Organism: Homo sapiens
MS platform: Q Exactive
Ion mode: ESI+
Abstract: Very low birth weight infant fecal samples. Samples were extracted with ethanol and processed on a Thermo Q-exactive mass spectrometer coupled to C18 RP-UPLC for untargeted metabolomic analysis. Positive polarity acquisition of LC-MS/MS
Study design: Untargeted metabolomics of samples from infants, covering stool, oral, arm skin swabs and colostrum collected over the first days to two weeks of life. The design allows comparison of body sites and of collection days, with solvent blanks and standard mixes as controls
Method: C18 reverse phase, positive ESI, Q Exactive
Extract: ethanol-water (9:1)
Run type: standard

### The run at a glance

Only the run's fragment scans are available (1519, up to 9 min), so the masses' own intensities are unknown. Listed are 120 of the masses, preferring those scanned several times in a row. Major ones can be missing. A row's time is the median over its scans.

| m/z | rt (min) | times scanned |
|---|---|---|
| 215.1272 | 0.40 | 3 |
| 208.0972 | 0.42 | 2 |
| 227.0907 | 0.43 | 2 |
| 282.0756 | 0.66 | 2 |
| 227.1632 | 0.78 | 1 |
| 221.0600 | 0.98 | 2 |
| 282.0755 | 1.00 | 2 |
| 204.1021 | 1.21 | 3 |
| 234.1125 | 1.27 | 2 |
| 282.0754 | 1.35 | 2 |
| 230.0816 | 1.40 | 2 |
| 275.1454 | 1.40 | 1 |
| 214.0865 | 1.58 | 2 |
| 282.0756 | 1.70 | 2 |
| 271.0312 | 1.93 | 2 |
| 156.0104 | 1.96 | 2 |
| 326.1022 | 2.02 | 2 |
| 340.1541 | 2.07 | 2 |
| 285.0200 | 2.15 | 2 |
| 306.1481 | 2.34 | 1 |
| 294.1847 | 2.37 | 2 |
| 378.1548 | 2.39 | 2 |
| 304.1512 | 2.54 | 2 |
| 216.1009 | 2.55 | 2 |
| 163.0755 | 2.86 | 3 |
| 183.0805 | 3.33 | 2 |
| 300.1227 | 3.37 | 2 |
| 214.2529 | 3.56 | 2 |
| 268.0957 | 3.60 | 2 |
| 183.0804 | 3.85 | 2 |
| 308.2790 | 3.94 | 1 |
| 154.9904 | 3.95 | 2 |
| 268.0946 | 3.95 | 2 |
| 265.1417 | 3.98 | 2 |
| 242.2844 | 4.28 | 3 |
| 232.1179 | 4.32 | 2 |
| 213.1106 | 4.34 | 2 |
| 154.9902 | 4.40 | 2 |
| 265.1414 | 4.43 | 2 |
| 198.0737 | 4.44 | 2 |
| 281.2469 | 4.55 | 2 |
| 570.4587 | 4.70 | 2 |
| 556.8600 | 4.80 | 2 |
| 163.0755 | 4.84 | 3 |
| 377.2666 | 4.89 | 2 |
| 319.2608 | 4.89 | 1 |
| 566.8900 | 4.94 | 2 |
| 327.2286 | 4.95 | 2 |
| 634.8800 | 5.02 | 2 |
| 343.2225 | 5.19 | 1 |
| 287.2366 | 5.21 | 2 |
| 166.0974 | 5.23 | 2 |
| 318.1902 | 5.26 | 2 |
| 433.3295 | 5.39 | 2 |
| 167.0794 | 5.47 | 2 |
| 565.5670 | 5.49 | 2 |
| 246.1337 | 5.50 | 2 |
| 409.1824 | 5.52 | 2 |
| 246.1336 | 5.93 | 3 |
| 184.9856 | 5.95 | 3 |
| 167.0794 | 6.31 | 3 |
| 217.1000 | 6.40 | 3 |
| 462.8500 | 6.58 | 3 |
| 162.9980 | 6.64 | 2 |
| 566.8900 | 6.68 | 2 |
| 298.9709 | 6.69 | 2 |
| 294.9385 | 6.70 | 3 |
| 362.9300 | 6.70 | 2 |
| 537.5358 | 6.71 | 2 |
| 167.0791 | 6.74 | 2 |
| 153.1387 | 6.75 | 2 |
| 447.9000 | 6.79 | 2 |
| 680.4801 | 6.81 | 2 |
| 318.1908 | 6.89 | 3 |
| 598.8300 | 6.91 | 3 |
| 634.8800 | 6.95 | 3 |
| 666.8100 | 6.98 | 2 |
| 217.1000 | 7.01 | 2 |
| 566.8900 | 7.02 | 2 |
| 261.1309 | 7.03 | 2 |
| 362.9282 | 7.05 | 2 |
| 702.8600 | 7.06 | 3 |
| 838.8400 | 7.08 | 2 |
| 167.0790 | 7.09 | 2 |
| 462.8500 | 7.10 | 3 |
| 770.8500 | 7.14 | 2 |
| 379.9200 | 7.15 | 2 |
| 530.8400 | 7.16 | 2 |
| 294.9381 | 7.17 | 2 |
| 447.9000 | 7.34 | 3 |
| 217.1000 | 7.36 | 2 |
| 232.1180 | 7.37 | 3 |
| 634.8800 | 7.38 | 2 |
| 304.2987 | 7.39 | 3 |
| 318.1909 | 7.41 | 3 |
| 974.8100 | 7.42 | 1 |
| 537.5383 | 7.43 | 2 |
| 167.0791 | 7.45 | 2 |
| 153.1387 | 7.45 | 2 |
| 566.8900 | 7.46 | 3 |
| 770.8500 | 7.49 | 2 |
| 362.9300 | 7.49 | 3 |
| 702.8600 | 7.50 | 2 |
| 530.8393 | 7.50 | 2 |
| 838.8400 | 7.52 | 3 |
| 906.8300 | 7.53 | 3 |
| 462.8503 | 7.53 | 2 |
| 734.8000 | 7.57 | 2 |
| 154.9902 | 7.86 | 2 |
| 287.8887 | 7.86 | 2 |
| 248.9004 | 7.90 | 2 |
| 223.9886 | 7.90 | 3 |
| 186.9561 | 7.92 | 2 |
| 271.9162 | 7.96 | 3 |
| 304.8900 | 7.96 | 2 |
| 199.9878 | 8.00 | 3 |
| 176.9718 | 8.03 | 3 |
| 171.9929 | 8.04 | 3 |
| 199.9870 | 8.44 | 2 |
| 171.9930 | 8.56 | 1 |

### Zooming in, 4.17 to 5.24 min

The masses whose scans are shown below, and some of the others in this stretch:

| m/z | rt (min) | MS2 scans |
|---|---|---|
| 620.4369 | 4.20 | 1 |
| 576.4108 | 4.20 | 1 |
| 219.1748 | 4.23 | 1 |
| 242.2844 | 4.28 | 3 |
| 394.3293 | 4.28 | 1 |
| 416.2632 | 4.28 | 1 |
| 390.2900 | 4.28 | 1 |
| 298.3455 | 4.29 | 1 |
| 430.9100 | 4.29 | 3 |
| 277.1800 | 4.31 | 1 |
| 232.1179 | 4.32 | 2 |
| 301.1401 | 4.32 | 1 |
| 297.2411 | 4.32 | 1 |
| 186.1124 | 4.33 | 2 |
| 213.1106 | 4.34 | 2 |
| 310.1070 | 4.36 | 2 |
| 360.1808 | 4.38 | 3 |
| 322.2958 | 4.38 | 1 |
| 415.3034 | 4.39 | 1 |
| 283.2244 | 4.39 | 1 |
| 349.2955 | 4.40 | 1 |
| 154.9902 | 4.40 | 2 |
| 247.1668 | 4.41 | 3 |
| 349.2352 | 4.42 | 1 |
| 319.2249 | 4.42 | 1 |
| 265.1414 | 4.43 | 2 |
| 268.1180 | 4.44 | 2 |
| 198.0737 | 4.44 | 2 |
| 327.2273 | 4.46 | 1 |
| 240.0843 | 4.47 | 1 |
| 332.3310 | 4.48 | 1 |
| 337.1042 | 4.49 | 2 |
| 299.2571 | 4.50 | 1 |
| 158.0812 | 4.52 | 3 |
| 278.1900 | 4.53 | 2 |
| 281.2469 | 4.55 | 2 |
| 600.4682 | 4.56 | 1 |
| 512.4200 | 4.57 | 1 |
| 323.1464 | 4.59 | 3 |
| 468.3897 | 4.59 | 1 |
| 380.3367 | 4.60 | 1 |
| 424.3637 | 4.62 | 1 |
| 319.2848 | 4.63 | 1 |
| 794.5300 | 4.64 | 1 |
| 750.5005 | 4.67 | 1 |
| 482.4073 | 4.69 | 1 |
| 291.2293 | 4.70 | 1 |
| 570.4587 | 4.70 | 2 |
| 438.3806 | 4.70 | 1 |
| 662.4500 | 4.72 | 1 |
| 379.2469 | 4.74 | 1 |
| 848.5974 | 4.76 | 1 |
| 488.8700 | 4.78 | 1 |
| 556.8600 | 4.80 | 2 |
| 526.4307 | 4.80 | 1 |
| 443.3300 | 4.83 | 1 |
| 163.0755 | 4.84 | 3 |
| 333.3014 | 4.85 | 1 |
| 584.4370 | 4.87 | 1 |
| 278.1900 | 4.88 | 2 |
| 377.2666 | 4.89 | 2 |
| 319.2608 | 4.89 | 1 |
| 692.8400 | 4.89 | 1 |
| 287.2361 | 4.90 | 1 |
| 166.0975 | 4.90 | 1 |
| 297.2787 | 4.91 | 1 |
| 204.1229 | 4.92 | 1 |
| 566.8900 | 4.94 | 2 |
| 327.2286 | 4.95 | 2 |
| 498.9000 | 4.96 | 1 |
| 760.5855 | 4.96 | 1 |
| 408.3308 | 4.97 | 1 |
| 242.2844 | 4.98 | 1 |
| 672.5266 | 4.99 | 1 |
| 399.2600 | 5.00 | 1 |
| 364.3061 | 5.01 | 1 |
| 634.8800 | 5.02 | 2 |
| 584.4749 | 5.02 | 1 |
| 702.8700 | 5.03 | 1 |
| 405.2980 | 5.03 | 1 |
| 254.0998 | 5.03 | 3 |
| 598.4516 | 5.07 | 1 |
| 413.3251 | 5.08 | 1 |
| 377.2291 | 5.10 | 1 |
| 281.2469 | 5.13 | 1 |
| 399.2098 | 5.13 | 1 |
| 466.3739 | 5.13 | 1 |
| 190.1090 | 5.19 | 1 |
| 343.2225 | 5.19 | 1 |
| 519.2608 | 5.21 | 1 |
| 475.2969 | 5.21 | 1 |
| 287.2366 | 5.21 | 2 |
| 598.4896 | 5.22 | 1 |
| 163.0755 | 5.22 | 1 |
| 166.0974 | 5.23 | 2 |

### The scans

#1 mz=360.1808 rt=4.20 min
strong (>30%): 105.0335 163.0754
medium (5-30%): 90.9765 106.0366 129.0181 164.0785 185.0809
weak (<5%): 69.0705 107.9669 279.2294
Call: Tentatively Di(propylene glycol) dibenzoate, CC(COCC(C)OC(=O)c1ccccc1)OC(=O)c1ccccc1 (C20H22O5, [M+NH4]+). Class: Benzene and substituted derivatives.
Possible structures for C20H22O5 [M+NH4]+ (probability): Di(propylene glycol) dibenzoate, CC(COCC(C)OC(=O)c1ccccc1)OC(=O)c1ccccc1 (0.62); 2-(2-benzoyloxypropoxy)propyl benzoate, CC(COC(=O)c1ccccc1)OCC(C)OC(=O)c1ccccc1 (0.14); 2-(1-benzoyloxypropan-2-yloxy)propyl benzoate, CC(COC(=O)c1ccccc1)OC(C)COC(=O)c1ccccc1 (0.06); 3-(3-benzoyloxypropoxy)propyl benzoate, O=C(OCCCOCCCOC(=O)c1ccccc1)c1ccccc1 (0.04); not listed (0.14)
Fragment ions: 185.0809: C9H13O4+; 163.0754: C10H11O2+; 129.0181: C5H5O4+; 105.0335: C7H5O+

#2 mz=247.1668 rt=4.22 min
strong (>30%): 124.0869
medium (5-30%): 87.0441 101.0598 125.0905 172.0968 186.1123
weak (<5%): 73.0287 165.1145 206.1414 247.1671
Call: Best ion formula, uncertain: C12H19N6+. Another ion of the same compound would help confirm this.
Fragment ions: 247.1671: precursor; 124.0869: C6H10N3+

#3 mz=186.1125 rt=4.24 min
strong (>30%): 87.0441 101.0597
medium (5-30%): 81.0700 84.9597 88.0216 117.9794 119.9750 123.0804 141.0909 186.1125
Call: Ion C9H16NO3+, likely [M+H]+ of C9H15NO3; structure open.
Fragment ions: 186.1125: precursor; 141.0909: C8H13O2+; 123.0804: C8H11O+; 101.0597: C5H9O2+; 87.0441: C4H7O2+; 81.0700: C6H9+

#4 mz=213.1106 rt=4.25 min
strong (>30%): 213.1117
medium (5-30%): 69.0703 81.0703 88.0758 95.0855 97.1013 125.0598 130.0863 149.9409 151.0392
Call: Likely inorganic or metal-containing ion. A better scan would help confirm this.

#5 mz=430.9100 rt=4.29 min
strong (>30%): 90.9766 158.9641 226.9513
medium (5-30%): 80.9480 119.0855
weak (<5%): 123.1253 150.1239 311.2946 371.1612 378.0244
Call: Likely salt cluster ion.

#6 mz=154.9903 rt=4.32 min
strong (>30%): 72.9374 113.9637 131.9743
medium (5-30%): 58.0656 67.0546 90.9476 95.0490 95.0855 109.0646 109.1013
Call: Likely inorganic or metal-containing ion.

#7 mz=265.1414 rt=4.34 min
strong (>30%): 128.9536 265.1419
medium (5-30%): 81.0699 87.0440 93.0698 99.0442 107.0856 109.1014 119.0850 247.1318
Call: Best ion formula, uncertain: C15H21O4+. This spectrum alone may not be enough to confirm it.

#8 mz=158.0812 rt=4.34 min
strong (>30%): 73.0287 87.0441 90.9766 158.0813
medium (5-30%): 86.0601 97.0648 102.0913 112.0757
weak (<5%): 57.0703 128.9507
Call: Best ion formula, uncertain: C7H12NO3+.
Fragment ions: 158.0813: precursor; 112.0757: C6H10NO+; 102.0913: C5H12NO+; 97.0648: C6H9O+; 87.0441: C4H7O2+; 86.0601: C4H8NO+; 73.0287: C3H5O2+; 57.0703: C4H9+

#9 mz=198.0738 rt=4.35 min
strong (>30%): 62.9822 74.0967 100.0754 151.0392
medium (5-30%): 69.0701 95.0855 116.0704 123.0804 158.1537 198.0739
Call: Best ion formula, uncertain: C7H13NNaO4+.
Fragment ions: 198.0739: precursor; 116.0704: C5H10NO2+; 100.0754: C5H10NO+; 95.0855: C7H11+; 74.0967: C4H12N+; 69.0701: C5H9+

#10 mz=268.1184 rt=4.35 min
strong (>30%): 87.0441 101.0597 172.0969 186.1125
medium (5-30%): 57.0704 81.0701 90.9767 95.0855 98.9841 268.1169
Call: Fragments with one fitting formula: 95.0855 C7H11+, 87.0441 C4H7O2+, 81.0701 C6H9+, 57.0704 C4H9+. Ranked ion formulas (unconfirmed): C13H18NO5+ 0.45.

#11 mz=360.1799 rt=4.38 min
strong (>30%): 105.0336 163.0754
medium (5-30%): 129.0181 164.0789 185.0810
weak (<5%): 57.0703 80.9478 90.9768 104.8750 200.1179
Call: Tentatively Di(propylene glycol) dibenzoate, CC(COCC(C)OC(=O)c1ccccc1)OC(=O)c1ccccc1 (C20H22O5, [M+NH4]+). Class: Benzene and substituted derivatives.
Possible structures for C20H22O5 [M+NH4]+ (probability): Di(propylene glycol) dibenzoate, CC(COCC(C)OC(=O)c1ccccc1)OC(=O)c1ccccc1 (0.61); 2-(2-benzoyloxypropoxy)propyl benzoate, CC(COC(=O)c1ccccc1)OCC(C)OC(=O)c1ccccc1 (0.14); 2-(1-benzoyloxypropan-2-yloxy)propyl benzoate, CC(COC(=O)c1ccccc1)OC(C)COC(=O)c1ccccc1 (0.06); 3-(3-benzoyloxypropoxy)propyl benzoate, O=C(OCCCOCCCOC(=O)c1ccccc1)c1ccccc1 (0.04); not listed (0.15)
Fragment ions: 185.0810: C9H13O4+; 163.0754: C10H11O2+; 129.0181: C5H5O4+; 105.0336: C7H5O+

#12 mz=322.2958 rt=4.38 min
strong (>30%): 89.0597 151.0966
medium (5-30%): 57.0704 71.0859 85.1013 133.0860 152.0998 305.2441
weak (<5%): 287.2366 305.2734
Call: Likely 2-[2-(2-undecoxyethoxy)ethoxy]ethanol, CCCCCCCCCCCOCCOCCOCCO or a close isomer (C17H36O4, [M+NH4]+). Class: Organooxygen compounds.
Fragment ions: 151.0966: C6H15O4+; 85.1013: C6H13+; 71.0859: C5H11+; 57.0704: C4H9+

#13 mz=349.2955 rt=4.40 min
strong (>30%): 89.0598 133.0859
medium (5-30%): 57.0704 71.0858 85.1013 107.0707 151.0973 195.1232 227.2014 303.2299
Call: Ion C19H41O5+, likely [M+H]+ of C19H40O5; structure open. Class: Organooxygen compounds.
Fragment ions: 195.1232: C8H19O5+; 151.0973: C6H15O4+; 107.0707: C4H11O3+; 85.1013: C6H13+; 71.0858: C5H11+; 57.0704: C4H9+

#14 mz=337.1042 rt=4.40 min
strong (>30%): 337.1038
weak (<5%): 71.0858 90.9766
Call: [M+Na]+ of C18H18O5, probably Diethylene glycol dibenzoate, O=C(OCCOCCOC(=O)c1ccccc1)c1ccccc1. Another ion of the same compound would help confirm this.
Fragment ions: 337.1038: precursor; 71.0858: C5H11+

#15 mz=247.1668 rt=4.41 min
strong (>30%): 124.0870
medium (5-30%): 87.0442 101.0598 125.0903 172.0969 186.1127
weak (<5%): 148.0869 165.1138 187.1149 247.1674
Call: Best ion formula, uncertain: C12H19N6+. Another ion of the same compound would help confirm this.
Fragment ions: 247.1674: precursor; 124.0870: C6H10N3+

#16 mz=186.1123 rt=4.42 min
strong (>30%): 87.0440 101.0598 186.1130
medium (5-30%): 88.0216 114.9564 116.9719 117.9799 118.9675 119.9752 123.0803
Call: Best ion formula, uncertain: C9H16NO3+.
Fragment ions: 186.1130: precursor; 123.0803: C8H11O+; 101.0598: C5H9O2+; 87.0440: C4H7O2+

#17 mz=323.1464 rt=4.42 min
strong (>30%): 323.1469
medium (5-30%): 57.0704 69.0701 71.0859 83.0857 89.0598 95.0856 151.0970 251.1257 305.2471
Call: Best ion formula, uncertain: C15H24NaO6+. Another ion of the same compound would help confirm this.
Fragment ions: 323.1469: precursor; 251.1257: C12H20NaO4+; 151.0970: C6H15O4+; 95.0856: C7H11+; 89.0598: C4H9O2+; 83.0857: C6H11+; 71.0859: C5H11+; 69.0701: C5H9+; 57.0704: C4H9+

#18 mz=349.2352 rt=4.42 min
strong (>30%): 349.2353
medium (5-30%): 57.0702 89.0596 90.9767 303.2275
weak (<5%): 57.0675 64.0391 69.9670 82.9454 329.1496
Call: Appears at about the same time as scan 12, and together they fit one molecule, C17H36O4, as [M+NH4]+ there and [M+2Na-H]+ here. From this scan alone: Best ion formula, uncertain: C21H33O4+. A better scan would help confirm this.

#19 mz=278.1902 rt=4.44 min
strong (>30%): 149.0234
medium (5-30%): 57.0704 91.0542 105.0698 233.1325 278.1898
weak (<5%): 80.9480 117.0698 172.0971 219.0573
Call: Ion formula C20H24N+; adduct and structure open. Much of the strong signal is not assigned to this ion.

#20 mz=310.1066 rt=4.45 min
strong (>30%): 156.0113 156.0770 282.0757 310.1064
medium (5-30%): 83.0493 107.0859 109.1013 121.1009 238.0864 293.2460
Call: Losses from the precursor: C2H4 to 282.0757. Fragments with one fitting formula: 121.1009 C9H13+, 109.1013 C8H13+, 107.0859 C8H11+.

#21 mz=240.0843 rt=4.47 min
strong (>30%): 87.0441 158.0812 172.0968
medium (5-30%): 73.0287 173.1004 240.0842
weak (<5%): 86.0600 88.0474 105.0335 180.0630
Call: Ion C9H15NNaO5+, likely [M+Na]+ of C9H15NO5; structure open. Another ion of the same compound would help confirm this.
Fragment ions: 240.0842: precursor; 172.0968: C8H14NO3+; 158.0812: C7H12NO3+; 105.0335: C7H5O+; 87.0441: C4H7O2+; 73.0287: C3H5O2+

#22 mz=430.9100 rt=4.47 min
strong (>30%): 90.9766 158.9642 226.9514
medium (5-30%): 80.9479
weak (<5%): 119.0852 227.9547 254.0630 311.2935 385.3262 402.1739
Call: Likely salt cluster ion.

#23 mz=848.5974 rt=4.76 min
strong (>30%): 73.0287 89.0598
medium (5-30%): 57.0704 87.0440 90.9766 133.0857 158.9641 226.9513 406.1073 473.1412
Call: Fragments with one fitting formula: 89.0598 C4H9O2+, 87.0440 C4H7O2+, 73.0287 C3H5O2+, 57.0704 C4H9+. Commonly read as 89.0598 (polyethylene glycol unit), though other structures fit.

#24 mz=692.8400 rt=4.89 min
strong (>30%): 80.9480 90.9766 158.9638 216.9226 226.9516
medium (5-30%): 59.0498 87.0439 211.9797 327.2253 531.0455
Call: Likely inorganic or metal-containing ion.

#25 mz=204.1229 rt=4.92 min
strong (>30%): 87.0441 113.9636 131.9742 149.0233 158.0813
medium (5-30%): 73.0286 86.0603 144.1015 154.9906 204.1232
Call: Best ion formula, uncertain: C9H18NO4+. Much of the strong signal is not assigned to this ion.

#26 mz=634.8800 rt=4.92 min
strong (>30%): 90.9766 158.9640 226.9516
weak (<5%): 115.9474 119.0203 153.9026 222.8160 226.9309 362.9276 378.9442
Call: Likely salt cluster ion.

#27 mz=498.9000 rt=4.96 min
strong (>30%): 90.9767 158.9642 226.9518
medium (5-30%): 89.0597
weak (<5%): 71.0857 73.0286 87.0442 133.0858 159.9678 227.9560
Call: Likely salt cluster ion.

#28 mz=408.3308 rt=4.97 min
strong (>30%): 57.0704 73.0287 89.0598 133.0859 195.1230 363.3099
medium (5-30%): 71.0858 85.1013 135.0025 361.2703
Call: [M+NH4]+ of C21H42O6; a weak lead is 2-[2-[2-(2-dodecoxyethoxy)ethoxy]ethoxy]ethyl formate, CCCCCCCCCCCCOCCOCCOCCOCCOC=O or something close to it. Class: Carboxylic acids and derivatives.
Fragment ions: 363.3099: C20H43O5+; 195.1230: C8H19O5+; 85.1013: C6H13+; 73.0287: C3H5O2+; 71.0858: C5H11+; 57.0704: C4H9+

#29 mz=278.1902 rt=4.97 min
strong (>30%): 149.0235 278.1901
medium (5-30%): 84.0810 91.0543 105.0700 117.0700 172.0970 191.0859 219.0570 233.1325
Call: Ion formula C20H24N+; adduct and structure open. Much of the strong signal is not assigned to this ion.

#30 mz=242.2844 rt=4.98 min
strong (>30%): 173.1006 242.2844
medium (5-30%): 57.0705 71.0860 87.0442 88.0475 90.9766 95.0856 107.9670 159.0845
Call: Ion formula C16H36N+; adduct and structure open. Much of the strong signal is not assigned to this ion.

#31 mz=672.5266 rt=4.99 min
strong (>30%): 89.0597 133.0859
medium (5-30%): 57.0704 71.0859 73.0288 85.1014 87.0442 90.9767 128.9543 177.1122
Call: [M+NH4]+ of C34H70O11; a weak lead is CCCCCCCCCCCCCCOCCOCCOCCOCCOCCOCCOCCOCCOCCOCCO or something close to it. Class: Organooxygen compounds.
Fragment ions: 177.1122: C8H17O4+; 133.0859: C6H13O3+; 89.0597: C4H9O2+; 87.0442: C4H7O2+; 85.1014: C6H13+; 73.0288: C3H5O2+; 71.0859: C5H11+; 57.0704: C4H9+

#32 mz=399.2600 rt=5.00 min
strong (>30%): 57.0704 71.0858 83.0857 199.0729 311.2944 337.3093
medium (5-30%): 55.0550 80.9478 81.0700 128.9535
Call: Fragments with one fitting formula: 83.0857 C6H11+, 81.0700 C6H9+, 71.0858 C5H11+, 57.0704 C4H9+, 55.0550 C4H7+.

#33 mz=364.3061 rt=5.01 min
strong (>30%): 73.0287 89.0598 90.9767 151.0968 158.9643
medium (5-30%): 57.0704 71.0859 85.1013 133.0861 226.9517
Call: Ion formula C19H42NO5+; adduct and structure open.
Fragment ions: 151.0968: C6H15O4+; 85.1013: C6H13+; 73.0287: C3H5O2+; 71.0859: C5H11+; 57.0704: C4H9+

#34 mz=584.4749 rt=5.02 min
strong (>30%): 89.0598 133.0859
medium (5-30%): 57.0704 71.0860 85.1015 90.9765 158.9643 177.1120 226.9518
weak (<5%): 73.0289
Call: [M+NH4]+ of C30H62O9; a weak lead is CCCCCCCCCCCCCCOCCOCCOCCOCCOCCOCCOCCOCCO or something close to it. Class: Organooxygen compounds.
Fragment ions: 177.1120: C8H17O4+; 133.0859: C6H13O3+; 89.0598: C4H9O2+; 85.1015: C6H13+; 73.0289: C3H5O2+; 71.0860: C5H11+; 57.0704: C4H9+

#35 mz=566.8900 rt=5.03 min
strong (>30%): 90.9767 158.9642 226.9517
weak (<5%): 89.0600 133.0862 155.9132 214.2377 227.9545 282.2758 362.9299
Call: Likely salt cluster ion.

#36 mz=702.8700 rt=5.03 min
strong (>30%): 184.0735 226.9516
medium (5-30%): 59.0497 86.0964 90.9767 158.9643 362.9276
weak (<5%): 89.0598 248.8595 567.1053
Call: Fragments with one fitting formula: 86.0964 C5H12N+, 59.0497 C3H7O+.

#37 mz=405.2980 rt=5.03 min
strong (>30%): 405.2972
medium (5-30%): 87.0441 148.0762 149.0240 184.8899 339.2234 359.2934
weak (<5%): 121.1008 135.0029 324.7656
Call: Best ion formula, uncertain: C25H41O4+. A better scan would help confirm this.
Possible structures for C25H40O4 [M+H]+ (probability): CC(=O)OC1CCC2C3CCC4CC(C5(C)OCCO5)CCC4(C)C3CCC12C (0.13); CC1(C2CCC3C4CCC5CC(CC(=O)O)CCC5(C)C4CCC32C)OCCO1 (0.03); not listed (0.84)
Fragment ions: 405.2972: precursor; 359.2934: C24H39O2+; 149.0240: C8H5O3+; 121.1008: C9H13+; 87.0441: C4H7O2+

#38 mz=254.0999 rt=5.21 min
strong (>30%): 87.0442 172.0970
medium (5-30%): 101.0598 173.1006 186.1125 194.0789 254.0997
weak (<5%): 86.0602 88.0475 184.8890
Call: Tentatively 2-[acetyl(2-acetyloxyethyl)amino]ethyl acetate, CC(=O)OCCN(CCOC(C)=O)C(C)=O (C10H17NO5, [M+Na]+). Class: Carboxylic acids and derivatives.
Possible structures for C10H17NO5 [M+Na]+ (probability): 2-[acetyl(2-acetyloxyethyl)amino]ethyl acetate, CC(=O)OCCN(CCOC(C)=O)C(C)=O (0.65); not listed (0.35)
Fragment ions: 254.0997: precursor; 194.0789: C8H13NNaO3+; 186.1125: C9H16NO3+; 172.0970: C8H14NO3+; 101.0598: C5H9O2+; 87.0442: C4H7O2+

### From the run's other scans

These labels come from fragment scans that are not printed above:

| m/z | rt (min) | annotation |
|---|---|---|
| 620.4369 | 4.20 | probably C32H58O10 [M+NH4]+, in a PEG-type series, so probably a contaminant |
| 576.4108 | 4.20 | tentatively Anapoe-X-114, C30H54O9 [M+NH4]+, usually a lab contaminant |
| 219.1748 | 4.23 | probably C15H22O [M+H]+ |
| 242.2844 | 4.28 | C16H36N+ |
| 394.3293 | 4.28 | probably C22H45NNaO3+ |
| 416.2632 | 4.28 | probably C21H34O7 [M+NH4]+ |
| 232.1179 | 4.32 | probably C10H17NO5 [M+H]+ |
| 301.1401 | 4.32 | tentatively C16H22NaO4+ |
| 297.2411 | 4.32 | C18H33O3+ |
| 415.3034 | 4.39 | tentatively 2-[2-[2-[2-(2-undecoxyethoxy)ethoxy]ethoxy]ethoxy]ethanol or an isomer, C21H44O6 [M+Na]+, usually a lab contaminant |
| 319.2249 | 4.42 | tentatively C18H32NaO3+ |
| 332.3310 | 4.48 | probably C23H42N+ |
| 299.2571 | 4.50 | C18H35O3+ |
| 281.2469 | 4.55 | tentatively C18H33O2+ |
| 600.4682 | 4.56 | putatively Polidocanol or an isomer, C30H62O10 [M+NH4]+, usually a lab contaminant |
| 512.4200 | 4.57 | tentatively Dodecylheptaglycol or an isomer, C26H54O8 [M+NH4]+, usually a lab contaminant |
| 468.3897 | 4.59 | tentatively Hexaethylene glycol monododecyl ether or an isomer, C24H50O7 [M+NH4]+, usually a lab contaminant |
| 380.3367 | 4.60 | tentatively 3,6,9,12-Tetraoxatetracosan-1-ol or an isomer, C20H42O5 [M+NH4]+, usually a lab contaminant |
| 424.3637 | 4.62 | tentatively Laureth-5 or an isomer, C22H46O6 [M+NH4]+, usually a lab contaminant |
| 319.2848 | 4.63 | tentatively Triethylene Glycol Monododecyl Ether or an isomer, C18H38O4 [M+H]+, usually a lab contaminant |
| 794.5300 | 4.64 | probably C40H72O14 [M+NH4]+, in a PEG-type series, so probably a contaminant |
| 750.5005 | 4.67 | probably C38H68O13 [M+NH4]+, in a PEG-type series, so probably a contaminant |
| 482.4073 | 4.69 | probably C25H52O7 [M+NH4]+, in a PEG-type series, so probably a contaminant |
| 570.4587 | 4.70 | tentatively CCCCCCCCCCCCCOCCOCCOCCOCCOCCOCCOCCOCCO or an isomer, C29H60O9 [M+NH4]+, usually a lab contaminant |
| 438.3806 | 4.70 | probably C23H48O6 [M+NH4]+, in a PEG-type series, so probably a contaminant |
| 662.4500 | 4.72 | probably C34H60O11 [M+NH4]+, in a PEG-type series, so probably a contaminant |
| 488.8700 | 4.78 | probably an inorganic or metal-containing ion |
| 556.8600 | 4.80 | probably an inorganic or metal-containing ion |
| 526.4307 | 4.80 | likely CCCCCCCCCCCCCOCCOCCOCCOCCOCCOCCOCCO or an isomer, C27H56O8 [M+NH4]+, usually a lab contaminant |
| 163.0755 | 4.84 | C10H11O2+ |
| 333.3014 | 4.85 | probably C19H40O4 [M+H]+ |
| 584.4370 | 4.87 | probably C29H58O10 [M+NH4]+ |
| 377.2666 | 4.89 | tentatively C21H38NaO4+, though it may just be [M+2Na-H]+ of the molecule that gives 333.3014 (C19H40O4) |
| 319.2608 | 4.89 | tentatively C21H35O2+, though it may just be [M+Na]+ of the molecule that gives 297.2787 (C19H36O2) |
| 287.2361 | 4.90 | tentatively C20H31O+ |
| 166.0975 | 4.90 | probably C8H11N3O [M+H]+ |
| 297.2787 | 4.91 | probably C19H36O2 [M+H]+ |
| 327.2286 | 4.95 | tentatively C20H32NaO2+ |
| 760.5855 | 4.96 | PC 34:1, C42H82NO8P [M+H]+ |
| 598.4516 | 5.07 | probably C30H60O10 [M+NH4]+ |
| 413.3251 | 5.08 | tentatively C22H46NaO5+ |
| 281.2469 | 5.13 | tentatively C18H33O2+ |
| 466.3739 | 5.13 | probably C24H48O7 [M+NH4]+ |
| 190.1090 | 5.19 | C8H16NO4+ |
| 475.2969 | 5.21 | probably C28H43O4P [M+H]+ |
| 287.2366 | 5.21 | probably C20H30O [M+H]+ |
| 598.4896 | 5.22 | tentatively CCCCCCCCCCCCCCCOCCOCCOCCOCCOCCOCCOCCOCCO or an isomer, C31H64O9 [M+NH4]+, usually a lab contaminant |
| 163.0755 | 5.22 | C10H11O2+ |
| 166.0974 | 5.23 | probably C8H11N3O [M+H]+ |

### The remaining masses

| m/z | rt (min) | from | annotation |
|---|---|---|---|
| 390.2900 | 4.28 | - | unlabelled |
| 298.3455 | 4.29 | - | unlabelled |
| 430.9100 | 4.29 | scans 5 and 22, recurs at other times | probably a salt cluster ion (perhaps background, or a peak's tail) |
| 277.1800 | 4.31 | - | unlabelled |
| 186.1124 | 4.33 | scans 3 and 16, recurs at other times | probably C9H15NO3 [M+H]+ (perhaps background, or a peak's tail) |
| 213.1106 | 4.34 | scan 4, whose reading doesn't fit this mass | unlabelled |
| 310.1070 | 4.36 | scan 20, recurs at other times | unlabelled (perhaps background, or a peak's tail) |
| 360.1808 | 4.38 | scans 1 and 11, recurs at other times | tentatively Di(propylene glycol) dibenzoate, C20H22O5 [M+NH4]+, usually a lab contaminant (perhaps background, or a peak's tail) |
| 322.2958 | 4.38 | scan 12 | likely 2-[2-(2-undecoxyethoxy)ethoxy]ethanol or an isomer, C17H36O4 [M+NH4]+, usually a lab contaminant |
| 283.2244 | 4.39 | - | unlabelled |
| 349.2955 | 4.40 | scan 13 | probably C19H40O5 [M+H]+ |
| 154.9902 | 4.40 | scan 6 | probably an inorganic or metal-containing ion |
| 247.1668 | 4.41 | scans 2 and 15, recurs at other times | tentatively C12H19N6+ (perhaps background, or a peak's tail) |
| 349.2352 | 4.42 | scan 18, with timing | tentatively C21H33O4+, though it may just be [M+2Na-H]+ of the molecule that gives 322.2958 (likely 2-[2-(2-undecoxyethoxy)ethoxy]ethanol or an isomer), usually a lab contaminant |
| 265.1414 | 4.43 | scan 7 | tentatively C15H21O4+ |
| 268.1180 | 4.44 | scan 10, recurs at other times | unlabelled (perhaps background, or a peak's tail) |
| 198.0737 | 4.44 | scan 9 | tentatively C7H13NNaO4+ |
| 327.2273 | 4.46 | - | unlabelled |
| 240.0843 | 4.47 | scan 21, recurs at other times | probably C9H15NO5 [M+Na]+ (perhaps background, or a peak's tail) |
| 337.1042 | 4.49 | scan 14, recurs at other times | likely Diethylene glycol dibenzoate, C18H18O5 [M+Na]+, usually a lab contaminant (perhaps background, or a peak's tail) |
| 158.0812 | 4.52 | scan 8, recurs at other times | tentatively C7H12NO3+ (perhaps background, or a peak's tail) |
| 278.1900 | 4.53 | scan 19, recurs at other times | probably C20H24N+ (the spectrum may be mixed) (perhaps background, or a peak's tail) |
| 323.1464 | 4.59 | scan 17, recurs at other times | tentatively C15H24NaO6+ (perhaps background, or a peak's tail) |
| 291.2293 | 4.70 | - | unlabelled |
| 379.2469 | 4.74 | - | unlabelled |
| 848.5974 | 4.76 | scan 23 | unlabelled |
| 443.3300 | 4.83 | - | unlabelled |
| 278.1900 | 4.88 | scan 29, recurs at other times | probably C20H24N+ (the spectrum may be mixed) (perhaps background, or a peak's tail) |
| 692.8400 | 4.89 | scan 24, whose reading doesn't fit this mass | unlabelled |
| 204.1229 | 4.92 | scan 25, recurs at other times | tentatively C9H18NO4+ (the spectrum may be mixed) (perhaps background, or a peak's tail) |
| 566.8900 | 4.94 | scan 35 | probably a salt cluster ion |
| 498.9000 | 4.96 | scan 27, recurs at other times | probably a salt cluster ion (perhaps background, or a peak's tail) |
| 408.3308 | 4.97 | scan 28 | tentatively 2-[2-[2-(2-dodecoxyethoxy)ethoxy]ethoxy]ethyl formate or an isomer, C21H42O6 [M+NH4]+, usually a lab contaminant |
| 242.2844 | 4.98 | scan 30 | probably C16H36N+ (the spectrum may be mixed) |
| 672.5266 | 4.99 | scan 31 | tentatively CCCCCCCCCCCCCCOCCOCCOCCOCCOCCOCCOCCOCCOCCOCCO or an isomer, C34H70O11 [M+NH4]+, usually a lab contaminant |
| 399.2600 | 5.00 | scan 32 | unlabelled |
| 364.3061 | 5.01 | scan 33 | C19H42NO5+ |
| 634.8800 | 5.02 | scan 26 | probably a salt cluster ion |
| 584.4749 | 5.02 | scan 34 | tentatively CCCCCCCCCCCCCCOCCOCCOCCOCCOCCOCCOCCOCCO or an isomer, C30H62O9 [M+NH4]+, usually a lab contaminant |
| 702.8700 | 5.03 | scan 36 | unlabelled |
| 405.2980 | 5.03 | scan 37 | tentatively C25H41O4+ |
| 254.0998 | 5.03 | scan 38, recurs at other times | tentatively 2-[acetyl(2-acetyloxyethyl)amino]ethyl acetate, C10H17NO5 [M+Na]+, usually a lab contaminant (perhaps background, or a peak's tail) |
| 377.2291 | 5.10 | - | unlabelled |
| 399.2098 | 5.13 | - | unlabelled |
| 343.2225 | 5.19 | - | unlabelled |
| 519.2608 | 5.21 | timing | probably [M+2Na-H]+ of the molecule that gives 475.2969 (C28H43O4P) |

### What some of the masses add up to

- At 5.21 min, 2 masses probably come from one molecule, C28H43O4P: 475.2969 [M+H]+ and 519.2608 [M+2Na-H]+.